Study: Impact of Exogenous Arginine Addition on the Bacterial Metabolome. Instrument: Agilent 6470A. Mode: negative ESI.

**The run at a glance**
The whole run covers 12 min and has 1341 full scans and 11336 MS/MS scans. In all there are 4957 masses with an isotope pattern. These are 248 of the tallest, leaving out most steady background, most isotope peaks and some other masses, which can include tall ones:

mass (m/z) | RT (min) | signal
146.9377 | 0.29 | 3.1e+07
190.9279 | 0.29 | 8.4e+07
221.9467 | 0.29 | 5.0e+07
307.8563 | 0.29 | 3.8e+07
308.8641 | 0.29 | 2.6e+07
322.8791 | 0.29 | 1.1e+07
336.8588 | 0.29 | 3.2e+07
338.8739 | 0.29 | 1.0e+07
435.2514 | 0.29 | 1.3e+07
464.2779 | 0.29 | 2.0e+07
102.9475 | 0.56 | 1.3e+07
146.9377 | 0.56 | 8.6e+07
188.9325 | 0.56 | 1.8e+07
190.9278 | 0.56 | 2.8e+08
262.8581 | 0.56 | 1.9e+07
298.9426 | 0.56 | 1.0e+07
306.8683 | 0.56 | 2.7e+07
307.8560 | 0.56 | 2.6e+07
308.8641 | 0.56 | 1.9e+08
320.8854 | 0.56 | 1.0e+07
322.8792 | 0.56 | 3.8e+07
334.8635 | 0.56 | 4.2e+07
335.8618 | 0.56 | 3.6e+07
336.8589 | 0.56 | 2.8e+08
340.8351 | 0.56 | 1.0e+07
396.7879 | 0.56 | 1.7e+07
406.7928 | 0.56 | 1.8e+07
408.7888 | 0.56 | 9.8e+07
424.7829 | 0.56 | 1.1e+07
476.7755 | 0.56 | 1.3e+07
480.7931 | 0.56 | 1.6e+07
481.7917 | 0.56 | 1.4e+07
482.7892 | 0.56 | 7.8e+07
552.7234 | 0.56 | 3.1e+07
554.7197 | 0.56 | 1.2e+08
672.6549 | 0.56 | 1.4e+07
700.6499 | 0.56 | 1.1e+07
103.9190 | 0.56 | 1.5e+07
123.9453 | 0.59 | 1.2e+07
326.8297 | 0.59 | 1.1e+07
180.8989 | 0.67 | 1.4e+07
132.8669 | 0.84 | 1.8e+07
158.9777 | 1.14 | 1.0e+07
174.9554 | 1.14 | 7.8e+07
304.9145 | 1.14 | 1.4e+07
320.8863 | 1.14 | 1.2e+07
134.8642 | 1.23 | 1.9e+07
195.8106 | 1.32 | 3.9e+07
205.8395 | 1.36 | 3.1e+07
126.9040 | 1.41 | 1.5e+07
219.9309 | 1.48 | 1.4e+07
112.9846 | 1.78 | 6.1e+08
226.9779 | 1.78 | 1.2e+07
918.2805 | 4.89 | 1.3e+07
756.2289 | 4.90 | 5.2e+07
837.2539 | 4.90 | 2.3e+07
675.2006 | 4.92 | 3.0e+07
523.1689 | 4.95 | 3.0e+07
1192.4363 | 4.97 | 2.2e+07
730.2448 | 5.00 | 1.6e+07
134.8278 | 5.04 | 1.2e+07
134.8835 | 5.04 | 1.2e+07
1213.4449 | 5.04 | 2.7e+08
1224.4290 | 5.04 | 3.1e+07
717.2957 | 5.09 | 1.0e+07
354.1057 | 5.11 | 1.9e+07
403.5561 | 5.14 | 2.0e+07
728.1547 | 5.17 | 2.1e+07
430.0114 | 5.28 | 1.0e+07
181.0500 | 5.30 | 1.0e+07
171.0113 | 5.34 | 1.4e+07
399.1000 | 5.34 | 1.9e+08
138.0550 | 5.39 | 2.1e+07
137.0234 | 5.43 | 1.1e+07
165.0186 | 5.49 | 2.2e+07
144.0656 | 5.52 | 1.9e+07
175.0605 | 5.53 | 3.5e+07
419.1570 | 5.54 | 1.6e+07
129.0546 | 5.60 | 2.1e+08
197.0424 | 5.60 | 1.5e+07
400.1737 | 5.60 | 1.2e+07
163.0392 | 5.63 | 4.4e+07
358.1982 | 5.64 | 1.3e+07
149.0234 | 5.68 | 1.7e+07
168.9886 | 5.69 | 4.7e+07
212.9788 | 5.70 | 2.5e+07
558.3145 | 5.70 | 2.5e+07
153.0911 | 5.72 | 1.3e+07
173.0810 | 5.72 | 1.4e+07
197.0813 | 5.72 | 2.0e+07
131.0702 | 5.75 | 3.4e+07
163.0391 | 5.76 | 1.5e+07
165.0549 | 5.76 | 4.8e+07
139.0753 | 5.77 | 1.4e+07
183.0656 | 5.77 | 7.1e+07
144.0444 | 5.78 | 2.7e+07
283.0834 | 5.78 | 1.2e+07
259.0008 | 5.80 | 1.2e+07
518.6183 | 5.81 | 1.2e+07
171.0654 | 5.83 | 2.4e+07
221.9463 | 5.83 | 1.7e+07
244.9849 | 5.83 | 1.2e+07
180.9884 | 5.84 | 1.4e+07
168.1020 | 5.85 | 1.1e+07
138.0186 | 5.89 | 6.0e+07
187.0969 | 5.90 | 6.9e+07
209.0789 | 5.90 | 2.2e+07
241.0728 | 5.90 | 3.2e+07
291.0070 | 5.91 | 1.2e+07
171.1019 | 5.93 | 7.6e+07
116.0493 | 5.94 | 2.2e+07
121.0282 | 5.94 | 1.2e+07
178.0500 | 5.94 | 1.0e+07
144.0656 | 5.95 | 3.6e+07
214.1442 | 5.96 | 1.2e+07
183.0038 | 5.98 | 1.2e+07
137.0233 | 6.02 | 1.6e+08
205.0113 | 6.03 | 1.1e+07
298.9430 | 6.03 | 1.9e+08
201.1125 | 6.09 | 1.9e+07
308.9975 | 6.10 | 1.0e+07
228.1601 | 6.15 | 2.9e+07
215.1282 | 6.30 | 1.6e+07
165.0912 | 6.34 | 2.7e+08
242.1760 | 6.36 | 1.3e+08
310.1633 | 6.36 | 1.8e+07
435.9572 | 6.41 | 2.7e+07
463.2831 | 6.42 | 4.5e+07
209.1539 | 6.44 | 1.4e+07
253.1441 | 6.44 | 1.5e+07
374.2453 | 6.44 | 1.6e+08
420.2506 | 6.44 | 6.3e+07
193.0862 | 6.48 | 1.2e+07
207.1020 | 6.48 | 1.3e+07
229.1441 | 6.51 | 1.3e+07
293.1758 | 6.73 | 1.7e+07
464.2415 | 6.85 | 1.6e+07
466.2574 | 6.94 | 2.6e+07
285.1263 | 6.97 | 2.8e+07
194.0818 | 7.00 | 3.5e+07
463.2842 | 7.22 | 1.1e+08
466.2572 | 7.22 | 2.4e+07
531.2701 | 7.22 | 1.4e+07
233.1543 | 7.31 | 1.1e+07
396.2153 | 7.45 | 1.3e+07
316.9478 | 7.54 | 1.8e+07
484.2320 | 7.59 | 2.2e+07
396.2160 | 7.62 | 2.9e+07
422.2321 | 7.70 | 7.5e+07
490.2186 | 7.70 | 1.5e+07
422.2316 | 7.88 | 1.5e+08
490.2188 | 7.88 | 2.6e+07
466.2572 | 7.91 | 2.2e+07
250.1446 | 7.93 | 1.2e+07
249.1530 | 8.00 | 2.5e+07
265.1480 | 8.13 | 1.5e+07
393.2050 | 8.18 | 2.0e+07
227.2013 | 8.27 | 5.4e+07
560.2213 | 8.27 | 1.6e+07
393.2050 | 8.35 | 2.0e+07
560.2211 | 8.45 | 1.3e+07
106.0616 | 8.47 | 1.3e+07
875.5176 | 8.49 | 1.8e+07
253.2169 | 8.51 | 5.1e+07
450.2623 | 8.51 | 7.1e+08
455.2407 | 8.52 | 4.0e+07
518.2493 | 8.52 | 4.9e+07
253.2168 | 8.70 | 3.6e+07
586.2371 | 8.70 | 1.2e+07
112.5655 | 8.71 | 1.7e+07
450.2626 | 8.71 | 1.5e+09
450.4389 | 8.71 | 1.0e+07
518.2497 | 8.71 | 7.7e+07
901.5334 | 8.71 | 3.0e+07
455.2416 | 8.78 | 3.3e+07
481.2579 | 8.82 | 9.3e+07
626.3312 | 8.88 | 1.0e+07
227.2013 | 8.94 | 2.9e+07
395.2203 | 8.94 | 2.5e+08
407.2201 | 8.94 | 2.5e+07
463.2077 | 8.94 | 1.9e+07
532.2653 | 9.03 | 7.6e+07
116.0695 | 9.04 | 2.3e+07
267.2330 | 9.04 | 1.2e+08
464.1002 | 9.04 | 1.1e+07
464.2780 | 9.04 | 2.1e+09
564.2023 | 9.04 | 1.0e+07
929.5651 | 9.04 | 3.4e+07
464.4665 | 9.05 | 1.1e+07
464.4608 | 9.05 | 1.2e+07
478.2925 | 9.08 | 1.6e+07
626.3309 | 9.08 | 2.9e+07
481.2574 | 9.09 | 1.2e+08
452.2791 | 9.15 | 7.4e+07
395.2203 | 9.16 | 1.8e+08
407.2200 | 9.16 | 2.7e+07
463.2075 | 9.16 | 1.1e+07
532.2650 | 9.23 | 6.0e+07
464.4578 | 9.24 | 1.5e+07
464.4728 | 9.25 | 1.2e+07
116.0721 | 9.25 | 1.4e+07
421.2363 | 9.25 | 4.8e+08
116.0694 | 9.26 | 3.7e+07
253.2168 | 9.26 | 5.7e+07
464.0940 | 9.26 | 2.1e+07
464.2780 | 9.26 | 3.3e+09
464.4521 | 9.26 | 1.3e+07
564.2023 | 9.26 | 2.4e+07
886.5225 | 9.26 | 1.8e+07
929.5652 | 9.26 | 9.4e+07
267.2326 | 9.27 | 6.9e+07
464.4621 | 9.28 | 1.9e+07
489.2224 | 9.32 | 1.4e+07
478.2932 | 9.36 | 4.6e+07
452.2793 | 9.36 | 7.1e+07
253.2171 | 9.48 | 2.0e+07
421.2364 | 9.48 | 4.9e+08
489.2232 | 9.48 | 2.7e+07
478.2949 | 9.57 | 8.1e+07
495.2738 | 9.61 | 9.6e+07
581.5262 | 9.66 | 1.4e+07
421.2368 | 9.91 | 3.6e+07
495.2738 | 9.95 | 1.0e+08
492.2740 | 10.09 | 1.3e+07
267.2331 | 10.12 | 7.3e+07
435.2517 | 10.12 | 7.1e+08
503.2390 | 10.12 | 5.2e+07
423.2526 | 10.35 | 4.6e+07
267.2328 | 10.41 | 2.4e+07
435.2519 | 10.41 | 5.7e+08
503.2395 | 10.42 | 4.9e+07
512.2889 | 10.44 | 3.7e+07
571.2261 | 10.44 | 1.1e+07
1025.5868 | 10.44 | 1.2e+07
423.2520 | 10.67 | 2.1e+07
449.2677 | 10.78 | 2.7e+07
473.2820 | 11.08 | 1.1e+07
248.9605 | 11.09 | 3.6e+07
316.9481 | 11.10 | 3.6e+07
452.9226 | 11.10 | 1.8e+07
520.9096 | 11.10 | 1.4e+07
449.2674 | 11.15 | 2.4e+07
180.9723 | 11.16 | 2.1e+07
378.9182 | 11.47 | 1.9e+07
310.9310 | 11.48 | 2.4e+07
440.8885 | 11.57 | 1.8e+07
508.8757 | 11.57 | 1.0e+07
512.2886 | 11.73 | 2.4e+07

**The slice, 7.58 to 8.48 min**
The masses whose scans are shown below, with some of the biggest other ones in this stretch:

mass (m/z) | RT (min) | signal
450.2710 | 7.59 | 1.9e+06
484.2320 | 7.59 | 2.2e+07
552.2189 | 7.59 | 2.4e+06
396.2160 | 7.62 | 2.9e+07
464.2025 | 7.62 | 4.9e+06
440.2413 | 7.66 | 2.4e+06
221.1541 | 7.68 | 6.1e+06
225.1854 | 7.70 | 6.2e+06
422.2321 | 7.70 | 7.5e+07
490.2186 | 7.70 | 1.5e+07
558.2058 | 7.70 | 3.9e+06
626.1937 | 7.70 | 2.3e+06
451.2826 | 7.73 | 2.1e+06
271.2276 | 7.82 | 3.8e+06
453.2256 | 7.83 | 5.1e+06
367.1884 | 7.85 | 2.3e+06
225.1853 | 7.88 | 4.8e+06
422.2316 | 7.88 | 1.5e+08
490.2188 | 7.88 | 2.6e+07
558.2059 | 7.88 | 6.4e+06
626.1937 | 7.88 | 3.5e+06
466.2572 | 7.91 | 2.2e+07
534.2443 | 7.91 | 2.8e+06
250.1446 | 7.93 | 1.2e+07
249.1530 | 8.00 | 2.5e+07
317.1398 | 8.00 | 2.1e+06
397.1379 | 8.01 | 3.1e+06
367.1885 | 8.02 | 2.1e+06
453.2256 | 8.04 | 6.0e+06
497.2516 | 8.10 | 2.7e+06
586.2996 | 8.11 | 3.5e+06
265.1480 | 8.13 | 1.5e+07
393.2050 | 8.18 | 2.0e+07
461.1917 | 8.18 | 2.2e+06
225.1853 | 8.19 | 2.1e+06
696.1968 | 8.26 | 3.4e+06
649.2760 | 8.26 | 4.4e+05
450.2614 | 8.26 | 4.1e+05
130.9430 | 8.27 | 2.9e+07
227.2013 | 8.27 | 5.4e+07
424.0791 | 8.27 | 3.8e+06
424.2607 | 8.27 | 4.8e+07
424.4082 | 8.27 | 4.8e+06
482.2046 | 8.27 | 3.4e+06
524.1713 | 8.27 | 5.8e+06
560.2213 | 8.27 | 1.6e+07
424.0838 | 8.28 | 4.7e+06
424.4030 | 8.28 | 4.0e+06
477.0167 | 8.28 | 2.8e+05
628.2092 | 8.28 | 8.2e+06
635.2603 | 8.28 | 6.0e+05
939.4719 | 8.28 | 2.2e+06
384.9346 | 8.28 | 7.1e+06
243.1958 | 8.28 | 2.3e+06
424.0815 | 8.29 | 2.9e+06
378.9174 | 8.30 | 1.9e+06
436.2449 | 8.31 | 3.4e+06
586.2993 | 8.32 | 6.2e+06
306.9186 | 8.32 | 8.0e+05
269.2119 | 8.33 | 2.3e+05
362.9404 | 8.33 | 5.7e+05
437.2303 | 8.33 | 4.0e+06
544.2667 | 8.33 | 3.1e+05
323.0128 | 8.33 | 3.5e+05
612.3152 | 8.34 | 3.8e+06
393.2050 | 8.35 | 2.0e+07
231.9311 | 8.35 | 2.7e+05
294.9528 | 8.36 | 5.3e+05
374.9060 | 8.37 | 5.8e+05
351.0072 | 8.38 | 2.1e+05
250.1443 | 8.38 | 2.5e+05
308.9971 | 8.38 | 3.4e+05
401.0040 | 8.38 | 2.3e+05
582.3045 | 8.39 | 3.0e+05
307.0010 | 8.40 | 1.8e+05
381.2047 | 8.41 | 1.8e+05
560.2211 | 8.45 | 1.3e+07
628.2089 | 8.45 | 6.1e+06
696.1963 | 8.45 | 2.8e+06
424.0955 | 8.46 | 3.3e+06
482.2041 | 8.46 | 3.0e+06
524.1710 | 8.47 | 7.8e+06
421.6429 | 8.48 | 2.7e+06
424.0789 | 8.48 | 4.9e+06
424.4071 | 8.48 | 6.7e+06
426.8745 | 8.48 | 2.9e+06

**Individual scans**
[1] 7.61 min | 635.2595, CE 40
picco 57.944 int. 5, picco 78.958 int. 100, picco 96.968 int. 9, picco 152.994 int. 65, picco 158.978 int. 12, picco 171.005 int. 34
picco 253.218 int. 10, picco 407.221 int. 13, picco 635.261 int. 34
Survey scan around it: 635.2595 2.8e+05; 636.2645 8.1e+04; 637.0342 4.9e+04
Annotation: Candidate ion formulas, none certain: C32H44O11P-, score 0.43. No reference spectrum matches.

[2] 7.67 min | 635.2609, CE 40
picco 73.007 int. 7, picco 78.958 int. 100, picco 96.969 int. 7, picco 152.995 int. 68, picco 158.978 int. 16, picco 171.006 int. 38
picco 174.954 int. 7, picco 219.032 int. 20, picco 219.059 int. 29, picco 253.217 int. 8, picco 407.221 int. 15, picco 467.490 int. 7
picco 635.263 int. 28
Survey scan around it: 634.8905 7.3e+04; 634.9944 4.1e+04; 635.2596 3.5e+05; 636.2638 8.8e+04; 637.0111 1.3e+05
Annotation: Candidate ion formulas, none certain: C25H49O14P2-, score 0.55. The first would be C25H50O14P2 as [M-H]-. Under C25H49O14P2-: assigned ions: 253.217 C16H29O2-, 219.032 C8H13O3P2-, 174.954 CH5O6P2-, 152.995 C3H6O5P-, 96.969 H2O4P-, 78.958 O3P-. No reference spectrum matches.

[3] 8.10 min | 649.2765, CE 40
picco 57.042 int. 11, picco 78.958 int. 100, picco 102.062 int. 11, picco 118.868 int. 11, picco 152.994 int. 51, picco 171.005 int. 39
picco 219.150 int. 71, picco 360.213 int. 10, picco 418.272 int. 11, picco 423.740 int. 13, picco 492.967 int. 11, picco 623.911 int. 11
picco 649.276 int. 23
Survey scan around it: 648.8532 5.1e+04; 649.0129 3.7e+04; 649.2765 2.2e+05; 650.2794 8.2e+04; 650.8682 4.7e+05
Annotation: Candidate ion formulas, none certain: C33H46O11P-, score 0.49. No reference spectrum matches.

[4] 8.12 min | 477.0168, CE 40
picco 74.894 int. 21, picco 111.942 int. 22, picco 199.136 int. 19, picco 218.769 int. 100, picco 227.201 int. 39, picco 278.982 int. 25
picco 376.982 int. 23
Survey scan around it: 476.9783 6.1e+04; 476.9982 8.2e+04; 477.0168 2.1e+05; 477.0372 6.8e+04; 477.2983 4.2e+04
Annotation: Likely inorganic or metal-containing ion. The spectrum may be mixed.

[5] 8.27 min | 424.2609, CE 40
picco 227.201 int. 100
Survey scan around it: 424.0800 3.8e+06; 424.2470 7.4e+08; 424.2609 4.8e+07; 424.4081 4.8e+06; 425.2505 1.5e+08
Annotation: Candidate ion formulas, none certain: C25H34N3O3-, score 0.31. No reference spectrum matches. The spectrum may be mixed.

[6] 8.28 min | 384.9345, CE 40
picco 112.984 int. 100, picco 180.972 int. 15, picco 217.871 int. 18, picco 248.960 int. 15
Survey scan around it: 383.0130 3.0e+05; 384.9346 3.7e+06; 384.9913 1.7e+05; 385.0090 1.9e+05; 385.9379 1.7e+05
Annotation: Probably not a sample metabolite as such: salt cluster ion, C6O6F9Na2-.

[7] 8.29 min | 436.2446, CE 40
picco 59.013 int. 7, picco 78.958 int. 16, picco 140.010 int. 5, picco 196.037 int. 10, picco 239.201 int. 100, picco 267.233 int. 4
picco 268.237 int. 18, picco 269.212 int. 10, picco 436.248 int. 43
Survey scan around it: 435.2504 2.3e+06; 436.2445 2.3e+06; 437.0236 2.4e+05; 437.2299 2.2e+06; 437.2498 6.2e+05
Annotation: [M-H]- of LPE 15:1, C20H40NO7P (rule-based lipid annotation).
Peak formulas, by exact mass:
59.013 C2H3O2-
78.958 O3P-
140.010 C2H7NO4P-
239.201 C15H27O2-
269.212 C16H29O3-
436.248 C20H39NO7P- (precursor)

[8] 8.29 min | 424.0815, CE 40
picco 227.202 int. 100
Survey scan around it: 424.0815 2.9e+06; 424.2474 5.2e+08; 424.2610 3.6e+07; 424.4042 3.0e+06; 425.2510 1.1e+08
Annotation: Likely multiply charged ion. Another ion of the same compound would help confirm this. The spectrum may be mixed.

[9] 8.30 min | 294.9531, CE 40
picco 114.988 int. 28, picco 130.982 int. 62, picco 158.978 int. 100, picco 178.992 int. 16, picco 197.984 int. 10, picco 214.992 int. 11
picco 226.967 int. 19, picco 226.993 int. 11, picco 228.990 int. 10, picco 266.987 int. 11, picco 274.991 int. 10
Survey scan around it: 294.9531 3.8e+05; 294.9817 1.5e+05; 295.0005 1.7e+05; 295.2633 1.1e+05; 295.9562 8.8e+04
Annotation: Likely inorganic or metal-containing ion. The spectrum may be mixed.

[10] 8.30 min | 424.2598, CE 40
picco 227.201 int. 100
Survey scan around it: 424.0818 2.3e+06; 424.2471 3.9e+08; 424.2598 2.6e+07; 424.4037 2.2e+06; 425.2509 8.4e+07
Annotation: Candidate ion formulas, none certain: C25H34N3O3-, score 0.38. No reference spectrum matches. The spectrum may be mixed.

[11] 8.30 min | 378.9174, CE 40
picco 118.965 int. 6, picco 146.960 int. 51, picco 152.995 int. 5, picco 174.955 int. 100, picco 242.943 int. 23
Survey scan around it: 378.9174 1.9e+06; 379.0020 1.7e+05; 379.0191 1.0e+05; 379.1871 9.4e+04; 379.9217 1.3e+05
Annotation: Likely inorganic or metal-containing ion.

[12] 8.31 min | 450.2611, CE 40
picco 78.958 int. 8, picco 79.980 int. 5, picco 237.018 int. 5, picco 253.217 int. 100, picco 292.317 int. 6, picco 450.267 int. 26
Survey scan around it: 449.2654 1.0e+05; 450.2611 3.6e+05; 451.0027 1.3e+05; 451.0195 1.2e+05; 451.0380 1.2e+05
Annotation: Likely the lipid LPE 16:1 (C21H42NO7P, [M-H]-).
Peak formulas, by exact mass:
78.958 O3P-
253.217 C16H29O2-

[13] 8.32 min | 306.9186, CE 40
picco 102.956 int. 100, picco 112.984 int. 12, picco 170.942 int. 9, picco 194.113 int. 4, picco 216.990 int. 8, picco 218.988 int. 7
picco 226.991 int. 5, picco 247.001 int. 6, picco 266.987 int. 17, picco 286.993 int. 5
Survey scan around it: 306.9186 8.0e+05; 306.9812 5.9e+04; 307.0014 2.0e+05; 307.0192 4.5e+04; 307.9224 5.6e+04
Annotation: Likely inorganic or metal-containing ion.

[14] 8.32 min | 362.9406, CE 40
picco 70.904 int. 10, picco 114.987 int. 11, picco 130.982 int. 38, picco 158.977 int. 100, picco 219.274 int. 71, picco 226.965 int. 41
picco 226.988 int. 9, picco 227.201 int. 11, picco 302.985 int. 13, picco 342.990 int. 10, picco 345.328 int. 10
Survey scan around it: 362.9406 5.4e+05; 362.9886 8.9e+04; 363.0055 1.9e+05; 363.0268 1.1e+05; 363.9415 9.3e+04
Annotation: Likely inorganic or metal-containing ion.

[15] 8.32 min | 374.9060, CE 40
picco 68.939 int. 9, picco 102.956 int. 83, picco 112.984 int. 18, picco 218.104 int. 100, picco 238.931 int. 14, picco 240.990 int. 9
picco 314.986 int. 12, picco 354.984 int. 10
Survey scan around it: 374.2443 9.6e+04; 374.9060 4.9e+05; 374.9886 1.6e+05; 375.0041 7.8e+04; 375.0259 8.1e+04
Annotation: Probably not a sample metabolite as such: salt cluster ion, C5H5O10ClNa5-. This scan alone may not settle the call.

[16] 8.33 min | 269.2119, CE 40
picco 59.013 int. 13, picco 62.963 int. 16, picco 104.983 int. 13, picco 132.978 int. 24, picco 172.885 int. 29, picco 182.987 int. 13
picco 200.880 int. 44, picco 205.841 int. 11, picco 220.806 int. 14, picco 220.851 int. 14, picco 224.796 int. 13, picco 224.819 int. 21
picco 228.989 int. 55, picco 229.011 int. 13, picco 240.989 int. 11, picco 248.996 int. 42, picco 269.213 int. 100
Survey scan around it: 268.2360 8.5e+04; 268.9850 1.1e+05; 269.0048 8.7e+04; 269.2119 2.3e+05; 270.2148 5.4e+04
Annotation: Ion formula probably C16H29O3-. May be an in-source fragment. Much of the strong signal is not assigned to this ion. The spectrum may be mixed.

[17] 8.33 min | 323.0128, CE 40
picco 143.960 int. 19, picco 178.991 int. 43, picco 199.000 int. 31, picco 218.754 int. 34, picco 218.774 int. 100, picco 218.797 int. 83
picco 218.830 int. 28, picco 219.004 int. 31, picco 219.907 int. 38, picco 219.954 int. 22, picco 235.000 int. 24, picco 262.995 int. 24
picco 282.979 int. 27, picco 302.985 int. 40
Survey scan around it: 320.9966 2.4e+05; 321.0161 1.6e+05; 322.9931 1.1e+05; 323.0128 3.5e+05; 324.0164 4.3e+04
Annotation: Likely inorganic or metal-containing ion.

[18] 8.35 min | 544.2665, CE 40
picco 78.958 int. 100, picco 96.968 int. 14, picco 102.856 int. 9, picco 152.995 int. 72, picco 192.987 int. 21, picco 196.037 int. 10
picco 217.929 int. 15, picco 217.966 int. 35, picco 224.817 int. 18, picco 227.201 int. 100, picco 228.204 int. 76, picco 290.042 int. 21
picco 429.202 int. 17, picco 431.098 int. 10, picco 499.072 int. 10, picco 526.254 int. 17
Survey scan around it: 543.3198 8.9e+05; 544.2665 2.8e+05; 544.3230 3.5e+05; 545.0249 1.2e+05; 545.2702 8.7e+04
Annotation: Likely the lipid LPS 18:1 (C24H46NO9P, [M+Na-2H]-). Another ion of the same compound would help confirm this. The spectrum may be mixed.
Peak formulas, by exact mass:
78.958 O3P-
96.968 H2O4P-
192.987 C3H7NaO6P-
227.201 C14H27O2-
526.254 C24H42NNaO8P- (H2O lost)

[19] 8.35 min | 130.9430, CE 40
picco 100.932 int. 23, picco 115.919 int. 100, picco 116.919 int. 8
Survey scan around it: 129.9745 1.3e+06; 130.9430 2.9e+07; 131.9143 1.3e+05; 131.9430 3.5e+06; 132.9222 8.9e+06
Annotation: Likely inorganic or metal-containing ion.

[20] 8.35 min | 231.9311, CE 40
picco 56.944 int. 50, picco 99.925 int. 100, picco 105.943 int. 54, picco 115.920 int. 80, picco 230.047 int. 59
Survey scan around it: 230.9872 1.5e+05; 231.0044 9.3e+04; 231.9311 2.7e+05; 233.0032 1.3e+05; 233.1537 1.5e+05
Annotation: Likely inorganic or metal-containing ion.

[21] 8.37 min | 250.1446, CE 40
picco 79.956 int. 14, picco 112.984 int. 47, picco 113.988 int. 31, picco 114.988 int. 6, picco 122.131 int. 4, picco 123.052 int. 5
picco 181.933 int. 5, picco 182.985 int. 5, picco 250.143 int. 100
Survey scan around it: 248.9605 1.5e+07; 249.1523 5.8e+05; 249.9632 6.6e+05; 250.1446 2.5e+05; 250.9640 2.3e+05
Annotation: Likely inorganic or metal-containing ion. This scan alone may not settle the call. The spectrum may be mixed.

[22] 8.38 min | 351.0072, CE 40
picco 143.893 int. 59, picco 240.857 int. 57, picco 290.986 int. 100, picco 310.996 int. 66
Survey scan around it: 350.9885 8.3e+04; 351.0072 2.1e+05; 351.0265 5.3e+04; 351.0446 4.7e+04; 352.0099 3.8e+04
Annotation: Likely inorganic or metal-containing ion. This scan alone may not settle the call.

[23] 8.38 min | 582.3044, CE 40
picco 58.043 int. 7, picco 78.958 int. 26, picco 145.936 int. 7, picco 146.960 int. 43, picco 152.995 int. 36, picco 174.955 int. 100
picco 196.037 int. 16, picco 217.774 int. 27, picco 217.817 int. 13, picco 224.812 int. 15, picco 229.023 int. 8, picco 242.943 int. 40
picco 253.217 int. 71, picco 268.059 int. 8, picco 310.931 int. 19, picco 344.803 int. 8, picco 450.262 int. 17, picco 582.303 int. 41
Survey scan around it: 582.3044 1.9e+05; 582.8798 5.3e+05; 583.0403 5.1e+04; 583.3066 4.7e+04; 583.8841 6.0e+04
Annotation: Ion formula probably C26H49NO11P-. The spectrum may be mixed.

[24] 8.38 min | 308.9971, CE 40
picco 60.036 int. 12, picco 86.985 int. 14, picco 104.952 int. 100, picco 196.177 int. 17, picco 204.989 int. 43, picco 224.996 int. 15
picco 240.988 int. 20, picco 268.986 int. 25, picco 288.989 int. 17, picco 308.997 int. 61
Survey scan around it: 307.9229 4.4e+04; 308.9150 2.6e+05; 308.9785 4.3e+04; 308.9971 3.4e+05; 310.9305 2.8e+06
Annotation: Ion formula probably C12H3F6O3-. Much of the strong signal is not assigned to this ion. The spectrum may be mixed.

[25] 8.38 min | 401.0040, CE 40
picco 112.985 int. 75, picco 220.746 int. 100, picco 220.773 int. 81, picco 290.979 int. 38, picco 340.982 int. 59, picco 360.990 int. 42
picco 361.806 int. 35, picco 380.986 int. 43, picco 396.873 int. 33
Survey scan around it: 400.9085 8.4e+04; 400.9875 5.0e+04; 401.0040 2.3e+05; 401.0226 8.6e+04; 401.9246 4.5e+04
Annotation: Likely inorganic or metal-containing ion. The spectrum may be mixed.

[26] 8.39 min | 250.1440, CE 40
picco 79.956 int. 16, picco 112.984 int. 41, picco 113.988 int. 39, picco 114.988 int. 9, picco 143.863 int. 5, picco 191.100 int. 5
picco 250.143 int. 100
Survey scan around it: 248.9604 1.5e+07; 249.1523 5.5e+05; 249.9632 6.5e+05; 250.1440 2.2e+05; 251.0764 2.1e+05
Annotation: Likely inorganic or metal-containing ion. This scan alone may not settle the call. The spectrum may be mixed.

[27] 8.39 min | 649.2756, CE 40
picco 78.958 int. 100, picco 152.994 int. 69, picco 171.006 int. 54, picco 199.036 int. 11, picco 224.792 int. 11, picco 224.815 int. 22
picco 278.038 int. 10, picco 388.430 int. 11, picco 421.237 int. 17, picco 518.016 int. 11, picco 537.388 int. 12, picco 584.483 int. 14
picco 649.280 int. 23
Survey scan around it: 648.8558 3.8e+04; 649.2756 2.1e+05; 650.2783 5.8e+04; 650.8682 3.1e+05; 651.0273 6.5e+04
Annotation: Candidate ion formulas, none certain: C33H46O11P-, score 0.49. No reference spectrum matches.

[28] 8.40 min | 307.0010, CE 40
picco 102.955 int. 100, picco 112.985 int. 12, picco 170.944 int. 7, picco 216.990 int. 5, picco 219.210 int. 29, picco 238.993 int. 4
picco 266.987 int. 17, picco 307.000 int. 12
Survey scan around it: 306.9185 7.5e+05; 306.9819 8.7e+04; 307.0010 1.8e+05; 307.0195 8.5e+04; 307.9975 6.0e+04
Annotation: Likely inorganic or metal-containing ion. The spectrum may be mixed.

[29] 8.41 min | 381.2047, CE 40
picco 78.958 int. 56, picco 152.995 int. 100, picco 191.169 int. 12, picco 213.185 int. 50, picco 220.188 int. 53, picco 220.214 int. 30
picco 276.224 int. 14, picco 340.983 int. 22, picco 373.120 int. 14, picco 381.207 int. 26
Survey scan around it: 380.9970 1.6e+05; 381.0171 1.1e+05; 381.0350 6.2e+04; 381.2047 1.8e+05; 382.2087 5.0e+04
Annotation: A weak lead: LPA 14:0, C17H35O7P, [M-H]-. The spectrum may be mixed.
Peak formulas, by exact mass:
78.958 O3P-
152.995 C3H6O5P-
213.185 C13H25O2-

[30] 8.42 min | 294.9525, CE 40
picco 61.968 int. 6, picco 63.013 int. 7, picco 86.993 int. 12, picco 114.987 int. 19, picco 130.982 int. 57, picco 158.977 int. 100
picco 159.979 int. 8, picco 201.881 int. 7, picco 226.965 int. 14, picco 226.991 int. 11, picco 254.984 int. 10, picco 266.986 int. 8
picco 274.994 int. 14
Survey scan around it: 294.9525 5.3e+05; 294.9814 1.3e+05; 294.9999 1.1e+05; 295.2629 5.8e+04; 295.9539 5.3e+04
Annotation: Likely inorganic or metal-containing ion.

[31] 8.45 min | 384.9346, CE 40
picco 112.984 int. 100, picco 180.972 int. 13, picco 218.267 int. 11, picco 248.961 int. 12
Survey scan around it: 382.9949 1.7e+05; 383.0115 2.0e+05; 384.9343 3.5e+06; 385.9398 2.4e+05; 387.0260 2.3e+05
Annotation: Probably not a sample metabolite as such: salt cluster ion, C6O6F9Na2-.

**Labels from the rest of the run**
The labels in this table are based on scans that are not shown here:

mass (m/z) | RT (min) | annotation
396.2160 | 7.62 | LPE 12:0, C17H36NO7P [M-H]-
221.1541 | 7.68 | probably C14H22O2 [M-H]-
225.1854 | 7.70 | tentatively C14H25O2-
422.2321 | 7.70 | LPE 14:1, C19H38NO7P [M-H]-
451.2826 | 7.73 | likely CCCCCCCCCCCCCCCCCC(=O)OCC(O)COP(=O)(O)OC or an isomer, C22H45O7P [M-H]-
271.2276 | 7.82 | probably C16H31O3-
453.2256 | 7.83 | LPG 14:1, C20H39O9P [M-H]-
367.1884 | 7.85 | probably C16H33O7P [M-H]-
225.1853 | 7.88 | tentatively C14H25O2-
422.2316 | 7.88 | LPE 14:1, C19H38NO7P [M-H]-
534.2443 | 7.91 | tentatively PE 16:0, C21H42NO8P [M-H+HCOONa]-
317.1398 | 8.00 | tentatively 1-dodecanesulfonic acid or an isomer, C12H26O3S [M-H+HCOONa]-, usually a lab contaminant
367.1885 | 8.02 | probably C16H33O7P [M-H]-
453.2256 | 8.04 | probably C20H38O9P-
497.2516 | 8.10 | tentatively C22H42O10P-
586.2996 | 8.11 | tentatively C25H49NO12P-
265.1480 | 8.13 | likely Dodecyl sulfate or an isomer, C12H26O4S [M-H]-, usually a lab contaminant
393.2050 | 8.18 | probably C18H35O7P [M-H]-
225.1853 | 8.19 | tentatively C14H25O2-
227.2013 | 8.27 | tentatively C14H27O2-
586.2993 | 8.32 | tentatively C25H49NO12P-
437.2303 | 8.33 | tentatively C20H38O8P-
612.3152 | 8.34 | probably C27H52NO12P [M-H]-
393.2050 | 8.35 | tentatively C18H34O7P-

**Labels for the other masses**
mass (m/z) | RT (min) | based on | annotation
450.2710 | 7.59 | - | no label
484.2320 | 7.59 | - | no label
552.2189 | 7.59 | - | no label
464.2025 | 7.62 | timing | probably [M-H+HCOONa]- of the molecule that gives 396.2160 (LPE 12:0)
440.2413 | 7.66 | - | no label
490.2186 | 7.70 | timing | probably [M-H+HCOONa]- of the molecule that gives 422.2321 (LPE 14:1)
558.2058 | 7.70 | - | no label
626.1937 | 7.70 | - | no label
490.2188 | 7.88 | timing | probably [M-H+HCOONa]- of the molecule that gives 422.2316 (LPE 14:1)
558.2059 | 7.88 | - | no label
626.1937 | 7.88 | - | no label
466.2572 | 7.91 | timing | probably [M-H]- of the molecule that gives 534.2443 (tentatively PE 16:0)
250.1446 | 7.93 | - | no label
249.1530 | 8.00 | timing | probably [M-H]- of the molecule that gives 317.1398 (tentatively 1-dodecanesulfonic acid or an isomer), usually a lab contaminant
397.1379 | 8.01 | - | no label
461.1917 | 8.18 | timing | probably [M-H+HCOONa]- of the molecule that gives 393.2050 (C18H35O7P)
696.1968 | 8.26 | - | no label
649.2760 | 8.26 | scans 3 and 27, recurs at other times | no label (perhaps background, or a peak's tail)
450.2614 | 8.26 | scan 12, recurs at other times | likely LPE 16:1, C21H42NO7P [M-H]- (perhaps background, or a peak's tail)
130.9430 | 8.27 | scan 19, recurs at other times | probably an inorganic or metal-containing ion (perhaps background, or a peak's tail)
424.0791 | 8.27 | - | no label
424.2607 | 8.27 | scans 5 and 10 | no label
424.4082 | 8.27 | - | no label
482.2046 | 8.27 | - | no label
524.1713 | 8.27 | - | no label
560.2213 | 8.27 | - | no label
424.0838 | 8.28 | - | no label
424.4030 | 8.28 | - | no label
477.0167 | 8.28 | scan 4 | probably an inorganic or metal-containing ion
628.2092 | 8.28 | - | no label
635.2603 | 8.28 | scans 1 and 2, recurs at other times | no label (perhaps background, or a peak's tail)
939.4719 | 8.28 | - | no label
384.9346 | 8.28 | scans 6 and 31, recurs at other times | probably a salt cluster ion (perhaps background, or a peak's tail)
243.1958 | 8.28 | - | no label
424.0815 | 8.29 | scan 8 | probably a multiply charged ion
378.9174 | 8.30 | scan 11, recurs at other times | probably an inorganic or metal-containing ion (perhaps background, or a peak's tail)
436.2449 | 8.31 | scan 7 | LPE 15:1, C20H40NO7P [M-H]-
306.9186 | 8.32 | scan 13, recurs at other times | probably an inorganic or metal-containing ion (perhaps background, or a peak's tail)
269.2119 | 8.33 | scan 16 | tentatively C16H29O3- (the spectrum may be mixed)
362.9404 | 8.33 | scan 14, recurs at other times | probably an inorganic or metal-containing ion (perhaps background, or a peak's tail)
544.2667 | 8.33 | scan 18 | likely LPS 18:1, C24H46NO9P [M+Na-2H]- (the spectrum may be mixed)
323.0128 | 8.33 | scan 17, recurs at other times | probably an inorganic or metal-containing ion (perhaps background, or a peak's tail)
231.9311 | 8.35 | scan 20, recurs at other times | probably an inorganic or metal-containing ion (perhaps background, or a peak's tail)
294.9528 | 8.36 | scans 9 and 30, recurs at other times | probably an inorganic or metal-containing ion (perhaps background, or a peak's tail)
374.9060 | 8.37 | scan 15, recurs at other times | probably a salt cluster ion (perhaps background, or a peak's tail)
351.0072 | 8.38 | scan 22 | probably an inorganic or metal-containing ion
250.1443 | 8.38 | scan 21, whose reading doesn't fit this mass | no label
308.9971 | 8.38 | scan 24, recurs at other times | tentatively C12H3F6O3- (the spectrum may be mixed) (perhaps background, or a peak's tail)
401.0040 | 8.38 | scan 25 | probably an inorganic or metal-containing ion
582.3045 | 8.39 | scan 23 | tentatively C26H49NO11P- (the spectrum may be mixed)
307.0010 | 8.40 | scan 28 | probably an inorganic or metal-containing ion
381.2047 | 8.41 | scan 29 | tentatively LPA 14:0, C17H35O7P [M-H]- (the spectrum may be mixed)
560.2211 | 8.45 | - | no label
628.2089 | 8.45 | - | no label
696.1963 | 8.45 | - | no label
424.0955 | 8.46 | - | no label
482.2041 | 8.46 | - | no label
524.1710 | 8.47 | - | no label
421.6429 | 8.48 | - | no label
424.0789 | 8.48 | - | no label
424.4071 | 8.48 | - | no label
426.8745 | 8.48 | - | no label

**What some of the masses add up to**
- At 7.62 min, 2 masses probably come from one molecule, LPE 12:0 (C17H36NO7P): 396.2160 [M-H]- and 464.2025 [M-H+HCOONa]-.
- At 7.70 min, 2 masses probably come from one molecule, LPE 14:1 (C19H38NO7P): 422.2321 [M-H]- and 490.2186 [M-H+HCOONa]-.
- At 7.88 min, 2 masses probably come from one molecule, LPE 14:1 (C19H38NO7P): 422.2316 [M-H]- and 490.2188 [M-H+HCOONa]-.
- At 7.91 min, 2 masses probably come from one molecule, tentatively PE 16:0 (C21H42NO8P): 534.2443 [M-H+HCOONa]- and 466.2572 [M-H]-.
- At 8.00 min, 2 masses probably come from one molecule, tentatively 1-dodecanesulfonic acid or an isomer (C12H26O3S), usually a lab contaminant: 317.1398 [M-H+HCOONa]- and 249.1530 [M-H]-.
- At 8.18 min, 2 masses probably come from one molecule, C18H35O7P: 393.2050 [M-H]- and 461.1917 [M-H+HCOONa]-.